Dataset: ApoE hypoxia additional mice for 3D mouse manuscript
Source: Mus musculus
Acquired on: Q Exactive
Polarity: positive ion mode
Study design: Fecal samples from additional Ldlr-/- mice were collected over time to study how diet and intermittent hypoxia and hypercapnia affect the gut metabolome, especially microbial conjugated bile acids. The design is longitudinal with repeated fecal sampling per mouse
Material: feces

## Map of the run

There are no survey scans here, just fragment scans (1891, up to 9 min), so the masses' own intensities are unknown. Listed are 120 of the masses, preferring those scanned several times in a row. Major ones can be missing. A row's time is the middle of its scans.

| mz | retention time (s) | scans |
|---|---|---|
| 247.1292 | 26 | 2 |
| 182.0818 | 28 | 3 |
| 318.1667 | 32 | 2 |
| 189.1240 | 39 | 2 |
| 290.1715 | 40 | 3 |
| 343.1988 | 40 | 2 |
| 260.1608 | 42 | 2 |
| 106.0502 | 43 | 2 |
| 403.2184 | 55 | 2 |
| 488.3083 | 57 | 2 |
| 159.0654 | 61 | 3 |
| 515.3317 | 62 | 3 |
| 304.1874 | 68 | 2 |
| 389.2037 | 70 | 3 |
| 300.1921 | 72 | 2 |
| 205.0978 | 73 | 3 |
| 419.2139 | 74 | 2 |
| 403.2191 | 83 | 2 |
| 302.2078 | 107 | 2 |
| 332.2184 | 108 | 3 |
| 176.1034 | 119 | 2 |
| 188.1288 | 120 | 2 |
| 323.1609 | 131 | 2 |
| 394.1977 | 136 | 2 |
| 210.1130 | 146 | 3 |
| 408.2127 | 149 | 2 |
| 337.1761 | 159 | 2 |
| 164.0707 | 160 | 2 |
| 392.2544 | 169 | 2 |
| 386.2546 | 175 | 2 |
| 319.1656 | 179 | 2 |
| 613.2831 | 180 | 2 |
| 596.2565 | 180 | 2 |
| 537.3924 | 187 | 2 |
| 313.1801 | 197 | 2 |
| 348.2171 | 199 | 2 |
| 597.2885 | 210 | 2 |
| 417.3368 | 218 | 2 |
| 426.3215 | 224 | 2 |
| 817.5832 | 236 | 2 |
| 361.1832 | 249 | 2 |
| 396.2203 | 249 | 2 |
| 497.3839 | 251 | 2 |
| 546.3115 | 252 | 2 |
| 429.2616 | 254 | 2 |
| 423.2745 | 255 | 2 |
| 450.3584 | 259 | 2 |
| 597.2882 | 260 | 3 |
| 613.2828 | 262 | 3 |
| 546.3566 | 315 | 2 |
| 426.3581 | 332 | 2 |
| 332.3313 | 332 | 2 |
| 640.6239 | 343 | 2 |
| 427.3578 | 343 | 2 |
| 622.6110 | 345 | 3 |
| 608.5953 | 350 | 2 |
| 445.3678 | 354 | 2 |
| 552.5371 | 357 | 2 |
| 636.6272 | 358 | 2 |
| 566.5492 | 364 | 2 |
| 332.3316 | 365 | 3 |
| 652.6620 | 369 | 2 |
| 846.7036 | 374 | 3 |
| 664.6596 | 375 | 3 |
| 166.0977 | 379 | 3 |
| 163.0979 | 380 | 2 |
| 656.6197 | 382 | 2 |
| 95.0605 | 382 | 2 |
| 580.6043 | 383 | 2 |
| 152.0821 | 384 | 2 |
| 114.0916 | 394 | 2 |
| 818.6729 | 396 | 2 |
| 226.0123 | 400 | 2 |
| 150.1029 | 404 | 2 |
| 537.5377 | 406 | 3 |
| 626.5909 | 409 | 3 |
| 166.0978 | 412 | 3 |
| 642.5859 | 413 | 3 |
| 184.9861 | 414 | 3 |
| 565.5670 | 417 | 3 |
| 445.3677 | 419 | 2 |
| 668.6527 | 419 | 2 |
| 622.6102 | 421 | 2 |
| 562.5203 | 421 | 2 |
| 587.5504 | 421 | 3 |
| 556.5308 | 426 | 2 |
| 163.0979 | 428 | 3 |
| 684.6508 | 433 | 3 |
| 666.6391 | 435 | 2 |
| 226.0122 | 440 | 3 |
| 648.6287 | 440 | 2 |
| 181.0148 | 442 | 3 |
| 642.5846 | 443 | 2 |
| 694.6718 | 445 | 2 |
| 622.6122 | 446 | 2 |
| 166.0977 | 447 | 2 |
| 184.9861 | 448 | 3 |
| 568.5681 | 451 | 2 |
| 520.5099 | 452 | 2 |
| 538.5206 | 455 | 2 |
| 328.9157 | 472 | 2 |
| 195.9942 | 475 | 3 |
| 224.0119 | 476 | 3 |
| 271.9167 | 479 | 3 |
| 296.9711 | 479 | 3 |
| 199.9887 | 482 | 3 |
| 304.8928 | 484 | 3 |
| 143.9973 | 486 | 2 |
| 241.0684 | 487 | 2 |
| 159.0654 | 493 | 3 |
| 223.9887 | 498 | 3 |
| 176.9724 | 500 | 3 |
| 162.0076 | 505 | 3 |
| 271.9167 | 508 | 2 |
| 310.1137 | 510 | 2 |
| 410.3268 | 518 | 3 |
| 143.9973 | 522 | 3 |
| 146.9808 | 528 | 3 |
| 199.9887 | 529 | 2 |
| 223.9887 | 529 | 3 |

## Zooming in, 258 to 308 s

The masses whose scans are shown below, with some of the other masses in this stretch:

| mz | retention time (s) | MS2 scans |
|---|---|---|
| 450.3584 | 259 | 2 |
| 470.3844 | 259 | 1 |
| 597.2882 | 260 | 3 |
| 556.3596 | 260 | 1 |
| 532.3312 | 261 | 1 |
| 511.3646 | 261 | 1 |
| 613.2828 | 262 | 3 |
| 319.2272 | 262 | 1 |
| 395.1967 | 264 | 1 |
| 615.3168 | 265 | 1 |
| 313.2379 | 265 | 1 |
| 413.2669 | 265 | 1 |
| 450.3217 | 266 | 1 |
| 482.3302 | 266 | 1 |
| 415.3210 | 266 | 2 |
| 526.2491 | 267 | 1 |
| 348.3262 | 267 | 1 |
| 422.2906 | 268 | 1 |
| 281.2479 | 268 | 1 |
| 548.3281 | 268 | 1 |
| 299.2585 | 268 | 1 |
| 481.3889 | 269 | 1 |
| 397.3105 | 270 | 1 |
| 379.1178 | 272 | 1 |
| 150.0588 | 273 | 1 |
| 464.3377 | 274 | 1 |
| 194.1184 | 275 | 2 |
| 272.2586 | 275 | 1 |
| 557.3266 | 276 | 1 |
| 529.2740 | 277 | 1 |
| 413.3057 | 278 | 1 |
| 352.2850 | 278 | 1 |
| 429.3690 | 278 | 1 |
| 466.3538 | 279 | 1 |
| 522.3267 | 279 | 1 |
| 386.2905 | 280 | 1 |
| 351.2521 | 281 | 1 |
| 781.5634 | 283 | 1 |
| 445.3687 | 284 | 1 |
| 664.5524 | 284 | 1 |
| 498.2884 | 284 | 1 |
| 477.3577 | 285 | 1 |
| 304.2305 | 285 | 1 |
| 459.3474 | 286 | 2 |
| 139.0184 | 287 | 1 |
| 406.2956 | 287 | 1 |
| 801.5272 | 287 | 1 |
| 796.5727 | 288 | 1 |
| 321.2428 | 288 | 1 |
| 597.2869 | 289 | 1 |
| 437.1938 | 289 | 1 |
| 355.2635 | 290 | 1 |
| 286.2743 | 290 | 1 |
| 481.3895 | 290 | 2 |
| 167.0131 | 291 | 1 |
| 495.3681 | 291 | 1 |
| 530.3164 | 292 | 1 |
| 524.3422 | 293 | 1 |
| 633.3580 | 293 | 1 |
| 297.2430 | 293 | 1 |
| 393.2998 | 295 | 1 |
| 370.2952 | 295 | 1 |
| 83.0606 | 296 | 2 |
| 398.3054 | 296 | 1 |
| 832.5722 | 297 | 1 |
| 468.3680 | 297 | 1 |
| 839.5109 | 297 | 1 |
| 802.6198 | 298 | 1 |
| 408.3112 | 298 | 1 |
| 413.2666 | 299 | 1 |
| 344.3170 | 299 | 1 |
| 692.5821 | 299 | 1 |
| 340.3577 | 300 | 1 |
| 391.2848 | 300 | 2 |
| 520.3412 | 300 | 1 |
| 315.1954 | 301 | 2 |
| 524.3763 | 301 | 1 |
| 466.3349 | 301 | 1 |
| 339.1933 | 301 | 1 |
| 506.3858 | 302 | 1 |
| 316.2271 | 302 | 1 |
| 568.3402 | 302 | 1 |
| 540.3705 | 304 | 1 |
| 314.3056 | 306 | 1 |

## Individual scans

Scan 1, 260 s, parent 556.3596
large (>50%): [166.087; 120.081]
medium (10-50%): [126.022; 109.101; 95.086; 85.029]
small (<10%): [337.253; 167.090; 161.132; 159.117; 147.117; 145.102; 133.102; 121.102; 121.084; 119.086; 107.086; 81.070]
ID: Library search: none. No formula scored well. By mass alone: 120.081 C8H10N+, 109.101 C8H13+, 95.086 C7H11+, 85.029 C4H5O2+, 81.070 C6H9+. Commonly read as 120.081 (phenylalanine immonium), though other structures fit.

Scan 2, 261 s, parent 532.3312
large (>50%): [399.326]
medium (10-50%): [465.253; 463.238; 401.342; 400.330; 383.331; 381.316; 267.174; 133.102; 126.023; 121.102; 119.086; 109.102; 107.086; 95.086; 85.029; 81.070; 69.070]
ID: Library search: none. No formula scored well. By mass alone: 109.102 C8H13+, 107.086 C8H11+, 95.086 C7H11+, 85.029 C4H5O2+, 81.070 C6H9+.

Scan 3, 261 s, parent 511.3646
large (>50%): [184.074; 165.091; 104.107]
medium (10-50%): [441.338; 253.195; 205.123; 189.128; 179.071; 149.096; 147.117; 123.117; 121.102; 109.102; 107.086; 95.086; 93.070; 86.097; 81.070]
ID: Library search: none. No formula scored well. By mass alone: 149.096 C10H13O+, 109.102 C8H13+, 104.107 C5H14NO+, 95.086 C7H11+, 81.070 C6H9+. Commonly read as 104.107 (choline), though other structures fit.

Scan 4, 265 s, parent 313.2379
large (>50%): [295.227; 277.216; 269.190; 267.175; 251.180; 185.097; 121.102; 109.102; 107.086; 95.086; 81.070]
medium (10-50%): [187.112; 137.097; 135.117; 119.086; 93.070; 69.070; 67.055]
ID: The ion is C18H33O4+.

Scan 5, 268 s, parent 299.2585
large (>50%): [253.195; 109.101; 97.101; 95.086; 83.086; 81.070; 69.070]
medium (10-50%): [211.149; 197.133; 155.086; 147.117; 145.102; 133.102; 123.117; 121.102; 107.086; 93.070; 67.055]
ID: The ion is C18H35O3+.
Chance of each structure for C18H34O3 [M+H]+:
  FA 18:1+1O, CCCCCCCCC1OC1CCCCCCCC(=O)O (0.11)
  10-Oxooctadecanoic acid, CCCCCCCCC(=O)CCCCCCCCC(=O)O (0.04)
  something else (0.85)

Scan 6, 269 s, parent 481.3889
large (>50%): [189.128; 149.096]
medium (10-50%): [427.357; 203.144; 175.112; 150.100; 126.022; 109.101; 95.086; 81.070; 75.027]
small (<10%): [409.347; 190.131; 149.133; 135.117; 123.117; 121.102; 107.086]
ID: Ion C29H53O5+, likely [M+H]+ of C29H52O5; structure open. A better scan would help confirm this.

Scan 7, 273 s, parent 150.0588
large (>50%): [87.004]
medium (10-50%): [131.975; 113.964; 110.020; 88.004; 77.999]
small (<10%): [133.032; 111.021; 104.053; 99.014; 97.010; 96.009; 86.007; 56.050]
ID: Assigned ions: 133.032 C5H9O2S+, 104.053 C4H10NS+, 56.050 C3H6N+. The ion is C5H12NO2S+. Much of the strong signal is not assigned to this ion.

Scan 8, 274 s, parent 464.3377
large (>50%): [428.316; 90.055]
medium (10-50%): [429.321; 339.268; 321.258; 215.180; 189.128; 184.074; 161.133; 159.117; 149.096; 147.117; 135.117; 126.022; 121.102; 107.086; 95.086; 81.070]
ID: Likely Ala-DCA, CC(NC(=O)CCC(C)C1CCC2C3CCC4CC(O)CCC4(C)C3CC(O)C12C)C(=O)O or a close isomer (C27H45NO5, [M+H]+). Class: Steroids and steroid derivatives.

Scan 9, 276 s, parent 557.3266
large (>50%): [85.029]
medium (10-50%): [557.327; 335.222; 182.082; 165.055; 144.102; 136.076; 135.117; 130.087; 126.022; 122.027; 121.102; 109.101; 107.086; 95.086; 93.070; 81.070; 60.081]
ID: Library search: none. Candidate ion formulas, none certain: C28H49N2O7S+, score 0.20. By mass alone: 130.087 C6H12NO2+, 121.102 C9H13+, 95.086 C7H11+, 85.029 C4H5O2+, 60.081 C3H10N+. Commonly read as 85.029 (the acylcarnitine marker), though other structures fit.

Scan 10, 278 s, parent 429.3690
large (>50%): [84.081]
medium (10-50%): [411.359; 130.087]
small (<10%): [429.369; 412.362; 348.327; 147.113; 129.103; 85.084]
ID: [M+H]+ of C24H48N2O4; a weak lead is 6-amino-2-(12-hydroxyoctadecanoylamino)hexanoic acid, CCCCCCC(O)CCCCCCCCCCC(=O)NC(CCCCN)C(=O)O or something close to it. Class: Carboxylic acids and derivatives.
Chance of each structure for C24H48N2O4 [M+H]+:
  6-amino-2-(12-hydroxyoctadecanoylamino)hexanoic acid, CCCCCCC(O)CCCCCCCCCCC(=O)NC(CCCCN)C(=O)O (0.26)
  CCCCCCC(O)CCCCCCCCCCC(=O)NCCCCC(N)C(=O)O (in silico) (0.03)
  something else (0.71)

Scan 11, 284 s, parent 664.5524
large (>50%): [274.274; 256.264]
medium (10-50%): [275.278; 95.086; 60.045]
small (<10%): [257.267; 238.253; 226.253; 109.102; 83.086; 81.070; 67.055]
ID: Ion formula probably C40H74NO6+.

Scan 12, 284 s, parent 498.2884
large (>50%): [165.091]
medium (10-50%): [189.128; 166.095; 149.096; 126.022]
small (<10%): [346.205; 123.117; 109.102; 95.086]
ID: Fragments: 346.205 C17H32NO4S+, 189.128 C13H17O+, 165.091 C10H13O2+, 149.096 C10H13O+, 126.022 C2H8NO3S+, 109.102 C8H13+. Ion C26H44NO6S+, likely [M+H]+ of C26H43NO6S; structure open. Class: Prenol lipids.
Chance of each structure for C26H43NO6S [M+H]+:
  Cc1c(C)c2c(c(C)c1O)CCC(C)(CCCC(C)CCCC(C)C(=O)NCCS(=O)(=O)O)O2 (in silico) (0.15)
  something else (0.85)

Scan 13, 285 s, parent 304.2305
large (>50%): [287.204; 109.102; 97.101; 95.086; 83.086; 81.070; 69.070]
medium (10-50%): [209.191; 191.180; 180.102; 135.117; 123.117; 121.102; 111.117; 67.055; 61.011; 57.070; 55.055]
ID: Ion formula probably C16H34NO2S+. A better scan would help confirm this.

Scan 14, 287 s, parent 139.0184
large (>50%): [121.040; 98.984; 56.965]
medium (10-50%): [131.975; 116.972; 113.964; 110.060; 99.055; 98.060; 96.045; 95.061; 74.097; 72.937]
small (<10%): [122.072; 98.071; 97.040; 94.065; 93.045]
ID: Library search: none. No formula scored well. By mass alone: 93.045 C5H5N2+.

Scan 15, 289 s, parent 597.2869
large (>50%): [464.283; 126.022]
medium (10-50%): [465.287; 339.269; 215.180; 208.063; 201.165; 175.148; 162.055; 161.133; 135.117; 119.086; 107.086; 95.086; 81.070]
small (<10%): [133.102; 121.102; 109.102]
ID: The ion is C26H49N2O9S2+. Class: Steroids and steroid derivatives.

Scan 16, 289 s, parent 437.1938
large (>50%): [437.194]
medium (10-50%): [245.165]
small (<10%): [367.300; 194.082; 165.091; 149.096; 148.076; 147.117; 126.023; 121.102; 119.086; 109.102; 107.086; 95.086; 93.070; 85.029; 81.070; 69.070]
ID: Ion formula probably C24H30NaO6+. A better scan would help confirm this.

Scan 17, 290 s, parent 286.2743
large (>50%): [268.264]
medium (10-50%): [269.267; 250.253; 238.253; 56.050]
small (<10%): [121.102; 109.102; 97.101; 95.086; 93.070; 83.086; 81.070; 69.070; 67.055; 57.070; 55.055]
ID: Peaks explained: 268.264 C17H34NO+, 250.253 C17H32N+, 238.253 C16H32N+, 56.050 C3H6N+. Ion C17H36NO2+, likely [M+H]+ of C17H35NO2; structure open. Class: Organooxygen compounds.

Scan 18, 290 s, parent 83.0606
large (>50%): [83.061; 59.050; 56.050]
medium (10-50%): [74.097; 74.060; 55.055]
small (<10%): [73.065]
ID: Tentatively Fomepizole, Cc1cn[nH]c1 (C4H6N2, [M+H]+).

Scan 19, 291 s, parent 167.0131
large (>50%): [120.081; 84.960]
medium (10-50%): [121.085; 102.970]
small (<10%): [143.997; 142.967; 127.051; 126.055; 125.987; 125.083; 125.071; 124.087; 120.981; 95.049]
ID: Reads as calcium adduct ion (CaC5H7N2O2+). A better scan would help confirm this.

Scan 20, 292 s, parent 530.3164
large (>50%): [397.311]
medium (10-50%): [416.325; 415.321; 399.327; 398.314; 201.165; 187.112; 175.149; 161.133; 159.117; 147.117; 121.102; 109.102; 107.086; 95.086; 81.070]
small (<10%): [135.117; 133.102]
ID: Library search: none. No formula scored well. By mass alone: 121.102 C9H13+, 109.102 C8H13+, 107.086 C8H11+, 95.086 C7H11+, 81.070 C6H9+.

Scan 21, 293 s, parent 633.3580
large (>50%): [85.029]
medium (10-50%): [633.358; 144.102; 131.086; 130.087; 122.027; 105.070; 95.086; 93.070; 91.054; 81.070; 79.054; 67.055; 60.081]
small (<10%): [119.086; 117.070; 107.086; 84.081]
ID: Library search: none. Candidate ion formulas, none certain: C34H53N2O7S+, score 0.36. By mass alone: 130.087 C6H12NO2+, 93.070 C7H9+, 85.029 C4H5O2+, 67.055 C5H7+, 60.081 C3H10N+. Commonly read as 85.029 (the acylcarnitine marker), though other structures fit.

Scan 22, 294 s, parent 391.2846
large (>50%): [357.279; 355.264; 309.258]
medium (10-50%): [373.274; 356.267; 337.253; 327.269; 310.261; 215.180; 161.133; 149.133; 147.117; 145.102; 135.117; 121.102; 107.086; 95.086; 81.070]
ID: The ion is C24H39O4+. Class: Steroids and steroid derivatives.

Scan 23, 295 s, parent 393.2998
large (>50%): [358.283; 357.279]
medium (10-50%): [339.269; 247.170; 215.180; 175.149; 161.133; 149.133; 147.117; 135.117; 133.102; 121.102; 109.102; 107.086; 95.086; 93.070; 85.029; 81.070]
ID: ChenoDeoxyCholic acid, C24H40O4, [M+H]+, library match (level 2). SMILES CC(CCC(=O)O)C1CCC2C3C(O)CC4CC(O)CCC4(C)C3CCC12C. (Lipids and lipid-like molecules > Steroids and steroid derivatives)

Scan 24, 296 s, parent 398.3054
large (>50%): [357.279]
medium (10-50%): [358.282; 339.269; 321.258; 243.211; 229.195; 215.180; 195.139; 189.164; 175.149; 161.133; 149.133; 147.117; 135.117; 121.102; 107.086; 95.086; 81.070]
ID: Ion formula probably C26H40NO2+.
Chance of each structure for C26H43NO4 [M+H-2H2O]+:
  CC(=O)NC1CC2CC(O)CCC2(C)C2CCC3(C)C(C(C)CCC(=O)O)CCC3C12 (0.10)
  CC(=O)NC1CCC2(C)C(C1)CC(O)C1C2CCC2(C)C(C(C)CCC(=O)O)CCC12 (in silico) (0.07)
  something else (0.83)

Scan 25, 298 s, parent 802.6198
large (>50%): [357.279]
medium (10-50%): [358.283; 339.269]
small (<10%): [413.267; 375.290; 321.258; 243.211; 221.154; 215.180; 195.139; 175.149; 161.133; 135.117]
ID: Comes out with scan 23, and together they fit one molecule, C24H40O4, as [M+H]+ there and [2M+NH4]+ here. Likely ChenoDeoxyCholic acid, CC(CCC(=O)O)C1CCC2C3C(O)CC4CC(O)CCC4(C)C3CCC12C or a close isomer (C24H40O4, [2M+NH4]+). Class: Steroids and steroid derivatives. Another ion of the same compound would help confirm this.

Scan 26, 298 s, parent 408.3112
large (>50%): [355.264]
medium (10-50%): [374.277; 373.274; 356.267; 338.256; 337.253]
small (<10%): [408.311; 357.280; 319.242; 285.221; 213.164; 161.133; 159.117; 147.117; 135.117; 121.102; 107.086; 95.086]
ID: [M+NH4]+ of C24H38O4; a weak lead is 7alpha-hydroxy-3-oxo-5beta-cholan-24-oate, CC(CCC(=O)O)C1CCC2C3C(O)CC4CC(=O)CCC4(C)C3CCC12C or something close to it. Class: Steroids and steroid derivatives.
Chance of each structure for C24H38O4 [M+NH4]+:
  7alpha-hydroxy-3-oxo-5beta-cholan-24-oate, CC(CCC(=O)O)C1CCC2C3C(O)CC4CC(=O)CCC4(C)C3CCC12C (0.42)
  12alpha-hydroxy-3-oxo-5beta-cholan-24-oate, CC(CCC(=O)O)C1CCC2C3CCC4CC(=O)CCC4(C)C3CC(O)C12C (0.24)
  3beta-Hydroxy-11-oxo-5beta-cholan-24-oic Acid, CC(CCC(=O)O)C1CCC2C3CCC4CC(O)CCC4(C)C3C(=O)CC12C (0.06)
  CC(CCC(=O)O)C1CCC2C3CC(=O)C4CC(O)CCC4(C)C3CCC12C (0.05)
  something else (0.23)

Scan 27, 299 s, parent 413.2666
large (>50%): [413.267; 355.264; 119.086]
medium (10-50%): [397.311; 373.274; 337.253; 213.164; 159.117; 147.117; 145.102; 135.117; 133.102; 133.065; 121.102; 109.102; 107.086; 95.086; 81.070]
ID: Comes out with scan 26, and the two masses fit one molecule, C24H38O4, as [M+NH4]+ there and [M+Na]+ here. That would make the ion C24H38NaO4+.

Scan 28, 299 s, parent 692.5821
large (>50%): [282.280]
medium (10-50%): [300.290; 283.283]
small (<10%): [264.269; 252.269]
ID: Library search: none. Candidate ion formulas, none certain: C42H78NO6+, score 0.63. Top candidate: [M+NH4]+ of C42H74O6. Assuming C42H78NO6+: fragments: 300.290 C18H38NO2+, 282.280 C18H36NO+.

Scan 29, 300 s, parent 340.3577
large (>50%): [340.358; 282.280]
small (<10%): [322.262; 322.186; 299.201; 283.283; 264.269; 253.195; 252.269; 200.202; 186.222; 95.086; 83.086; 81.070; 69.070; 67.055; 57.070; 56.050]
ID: Ion formula probably C22H46NO+.
Chance of each structure for C22H46NO [M]+:
  CCCCCCCCCC[N+](C)(C)CCCCCCCCC(C)=O (in silico) (0.12)
  something else (0.88)

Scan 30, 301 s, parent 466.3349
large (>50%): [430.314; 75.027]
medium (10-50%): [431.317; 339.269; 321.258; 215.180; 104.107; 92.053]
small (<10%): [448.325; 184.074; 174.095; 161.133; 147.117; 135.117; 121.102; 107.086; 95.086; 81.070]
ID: [M+H]+ of C27H47NO3S; a weak lead is CSCCNC(=O)CCC(C)C1CCC2C3CCC4CC(O)CCC4(C)C3CC(O)C12C or something close to it. Class: Steroids and steroid derivatives.
Chance of each structure for C27H47NO3S [M+H]+:
  CSCCNC(=O)CCC(C)C1CCC2C3CCC4CC(O)CCC4(C)C3CC(O)C12C (0.43)
  CSCCNC(=O)CCC(C)C1CCC2C3C(O)CC4CC(O)CCC4(C)C3CCC12C (0.19)
  something else (0.38)

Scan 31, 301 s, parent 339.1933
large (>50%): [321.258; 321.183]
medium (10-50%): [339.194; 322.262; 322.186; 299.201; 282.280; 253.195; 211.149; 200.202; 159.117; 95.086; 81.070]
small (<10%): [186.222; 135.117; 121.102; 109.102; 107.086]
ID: Ion C20H28NaO3+, likely [M+Na]+ of C20H28O3; structure open.
Chance of each structure for C20H28O3 [M+Na]+:
  CC(C)(O)c1ccc2c(c1)CCC1C(C)(C(=O)O)CCCC21C (0.24)
  CC(C)c1ccc2c(c1)C(O)CC1C(C)(C(=O)O)CCCC21C (0.21)
  something else (0.55)

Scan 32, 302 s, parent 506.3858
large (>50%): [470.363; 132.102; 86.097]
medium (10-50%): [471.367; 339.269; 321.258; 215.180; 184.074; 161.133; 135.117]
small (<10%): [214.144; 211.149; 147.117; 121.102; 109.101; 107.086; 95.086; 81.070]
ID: Likely leucinodeoxycholic acid, CC(C)CC(NC(=O)CCC(C)C1CCC2C3CCC4CC(O)CCC4(C)C3CC(O)C12C)C(=O)O or a close isomer (C30H51NO5, [M+H]+). Class: Steroids and steroid derivatives.

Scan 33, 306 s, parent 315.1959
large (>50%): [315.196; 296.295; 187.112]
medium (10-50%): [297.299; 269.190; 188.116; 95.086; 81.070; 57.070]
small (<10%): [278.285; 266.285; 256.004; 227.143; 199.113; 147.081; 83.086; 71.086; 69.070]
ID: [M+H]+ of C20H26O3; a weak lead is CC(C)c1ccc2c(c1)C(=O)CC1C(C)(C(=O)O)CCCC21C or something close to it. Class: Prenol lipids.
Chance of each structure for C20H26O3 [M+H]+:
  CC(C)c1ccc2c(c1)C(=O)CC1C(C)(C(=O)O)CCCC21C (0.45)
  something else (0.55)

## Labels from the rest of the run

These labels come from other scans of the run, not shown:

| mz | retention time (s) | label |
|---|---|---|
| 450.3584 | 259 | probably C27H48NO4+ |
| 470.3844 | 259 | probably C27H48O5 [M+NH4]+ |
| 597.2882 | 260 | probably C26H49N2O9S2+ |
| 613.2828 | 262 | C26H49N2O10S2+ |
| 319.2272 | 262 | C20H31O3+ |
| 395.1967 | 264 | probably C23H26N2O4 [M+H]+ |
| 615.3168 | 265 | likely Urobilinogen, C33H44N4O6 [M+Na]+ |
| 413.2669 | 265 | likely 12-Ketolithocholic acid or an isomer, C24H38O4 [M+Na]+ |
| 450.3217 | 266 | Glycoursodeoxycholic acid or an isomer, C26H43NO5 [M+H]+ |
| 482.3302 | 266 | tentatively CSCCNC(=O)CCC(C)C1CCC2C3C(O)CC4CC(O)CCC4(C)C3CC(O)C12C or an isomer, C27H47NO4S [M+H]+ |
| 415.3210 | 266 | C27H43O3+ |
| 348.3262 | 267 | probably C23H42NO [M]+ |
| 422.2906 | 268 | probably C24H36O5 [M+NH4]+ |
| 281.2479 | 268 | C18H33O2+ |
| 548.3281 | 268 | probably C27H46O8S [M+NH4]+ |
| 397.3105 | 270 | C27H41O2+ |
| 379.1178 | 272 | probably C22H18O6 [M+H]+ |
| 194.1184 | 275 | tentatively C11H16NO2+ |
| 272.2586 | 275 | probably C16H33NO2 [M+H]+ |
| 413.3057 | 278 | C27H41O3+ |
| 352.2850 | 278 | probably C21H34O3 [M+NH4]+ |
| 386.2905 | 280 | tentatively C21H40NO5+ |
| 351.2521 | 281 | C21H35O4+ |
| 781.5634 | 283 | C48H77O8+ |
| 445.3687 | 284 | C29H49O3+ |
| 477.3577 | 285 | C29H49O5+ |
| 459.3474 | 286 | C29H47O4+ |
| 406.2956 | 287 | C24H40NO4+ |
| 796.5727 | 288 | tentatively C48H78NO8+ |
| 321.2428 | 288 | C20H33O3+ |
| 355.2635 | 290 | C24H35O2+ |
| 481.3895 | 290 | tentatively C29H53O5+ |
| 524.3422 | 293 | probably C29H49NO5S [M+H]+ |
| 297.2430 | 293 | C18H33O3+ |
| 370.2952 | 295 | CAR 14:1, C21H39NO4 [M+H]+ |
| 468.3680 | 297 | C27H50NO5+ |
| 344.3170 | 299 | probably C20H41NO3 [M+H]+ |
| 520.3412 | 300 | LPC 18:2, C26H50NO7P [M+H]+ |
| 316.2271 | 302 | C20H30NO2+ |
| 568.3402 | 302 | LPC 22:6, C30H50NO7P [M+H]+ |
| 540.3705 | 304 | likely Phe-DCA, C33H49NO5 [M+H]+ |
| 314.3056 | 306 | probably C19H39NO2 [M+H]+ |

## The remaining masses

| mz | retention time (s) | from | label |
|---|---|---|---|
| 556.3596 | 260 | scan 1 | not assigned |
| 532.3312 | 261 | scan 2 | not assigned |
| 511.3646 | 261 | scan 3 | not assigned |
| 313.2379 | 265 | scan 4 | C18H33O4+ |
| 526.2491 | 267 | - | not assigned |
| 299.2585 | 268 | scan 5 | C18H35O3+ |
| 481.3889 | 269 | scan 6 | probably C29H52O5 [M+H]+ |
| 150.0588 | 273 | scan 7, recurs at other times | probably C5H12NO2S+ (the spectrum may be mixed) (perhaps background, or a peak's tail) |
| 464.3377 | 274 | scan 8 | likely Ala-DCA or an isomer, C27H45NO5 [M+H]+ |
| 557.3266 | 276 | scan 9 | not assigned |
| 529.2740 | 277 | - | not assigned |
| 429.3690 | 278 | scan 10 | tentatively 6-amino-2-(12-hydroxyoctadecanoylamino)hexanoic acid or an isomer, C24H48N2O4 [M+H]+ |
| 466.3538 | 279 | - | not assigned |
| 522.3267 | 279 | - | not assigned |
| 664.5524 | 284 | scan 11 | tentatively C40H74NO6+ |
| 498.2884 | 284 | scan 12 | probably C26H43NO6S [M+H]+ |
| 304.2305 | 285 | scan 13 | tentatively C16H34NO2S+ |
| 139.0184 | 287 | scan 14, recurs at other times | not assigned (perhaps background, or a peak's tail) |
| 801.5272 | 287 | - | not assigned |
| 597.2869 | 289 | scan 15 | C26H49N2O9S2+ |
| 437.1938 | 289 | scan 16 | tentatively C24H30NaO6+ |
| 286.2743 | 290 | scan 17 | probably C17H35NO2 [M+H]+ |
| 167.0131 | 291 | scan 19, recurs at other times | probably a calcium adduct ion (perhaps background, or a peak's tail) |
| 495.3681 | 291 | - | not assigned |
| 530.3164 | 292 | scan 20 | not assigned |
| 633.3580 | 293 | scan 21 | not assigned |
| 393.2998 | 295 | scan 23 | putatively ChenoDeoxyCholic acid, C24H40O4 [M+H]+ |
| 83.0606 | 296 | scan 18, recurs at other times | tentatively Fomepizole, C4H6N2 [M+H]+ (perhaps background, or a peak's tail) |
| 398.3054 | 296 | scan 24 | tentatively C26H40NO2+ |
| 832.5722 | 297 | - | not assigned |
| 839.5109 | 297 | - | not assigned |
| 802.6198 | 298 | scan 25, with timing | probably [2M+NH4]+ of the molecule that gives 393.2998 (putatively ChenoDeoxyCholic acid) |
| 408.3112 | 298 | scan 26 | tentatively 7alpha-hydroxy-3-oxo-5beta-cholan-24-oate or an isomer, C24H38O4 [M+NH4]+ |
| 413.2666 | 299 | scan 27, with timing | probably [M+Na]+ of the molecule that gives 408.3112 (tentatively 7alpha-hydroxy-3-oxo-5beta-cholan-24-oate or an isomer) |
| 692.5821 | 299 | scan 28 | not assigned |
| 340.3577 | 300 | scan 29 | tentatively C22H46NO+ |
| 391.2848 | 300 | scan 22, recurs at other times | C24H39O4+ (perhaps background, or a peak's tail) |
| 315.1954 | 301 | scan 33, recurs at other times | tentatively CC(C)c1ccc2c(c1)C(=O)CC1C(C)(C(=O)O)CCCC21C or an isomer, C20H26O3 [M+H]+ (perhaps background, or a peak's tail) |
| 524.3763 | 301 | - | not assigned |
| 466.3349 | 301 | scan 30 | tentatively CSCCNC(=O)CCC(C)C1CCC2C3CCC4CC(O)CCC4(C)C3CC(O)C12C or an isomer, C27H47NO3S [M+H]+ |
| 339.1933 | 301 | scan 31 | probably C20H28O3 [M+Na]+ |
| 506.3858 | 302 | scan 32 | likely leucinodeoxycholic acid or an isomer, C30H51NO5 [M+H]+ |

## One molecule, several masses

- At 295 s, 2 masses probably come from one molecule, putatively ChenoDeoxyCholic acid (C24H40O4): 393.2998 [M+H]+ and 802.6198 [2M+NH4]+.
- At 298 s, 2 masses probably come from one molecule, tentatively 7alpha-hydroxy-3-oxo-5beta-cholan-24-oate or an isomer (C24H38O4): 408.3112 [M+NH4]+ and 413.2666 [M+Na]+.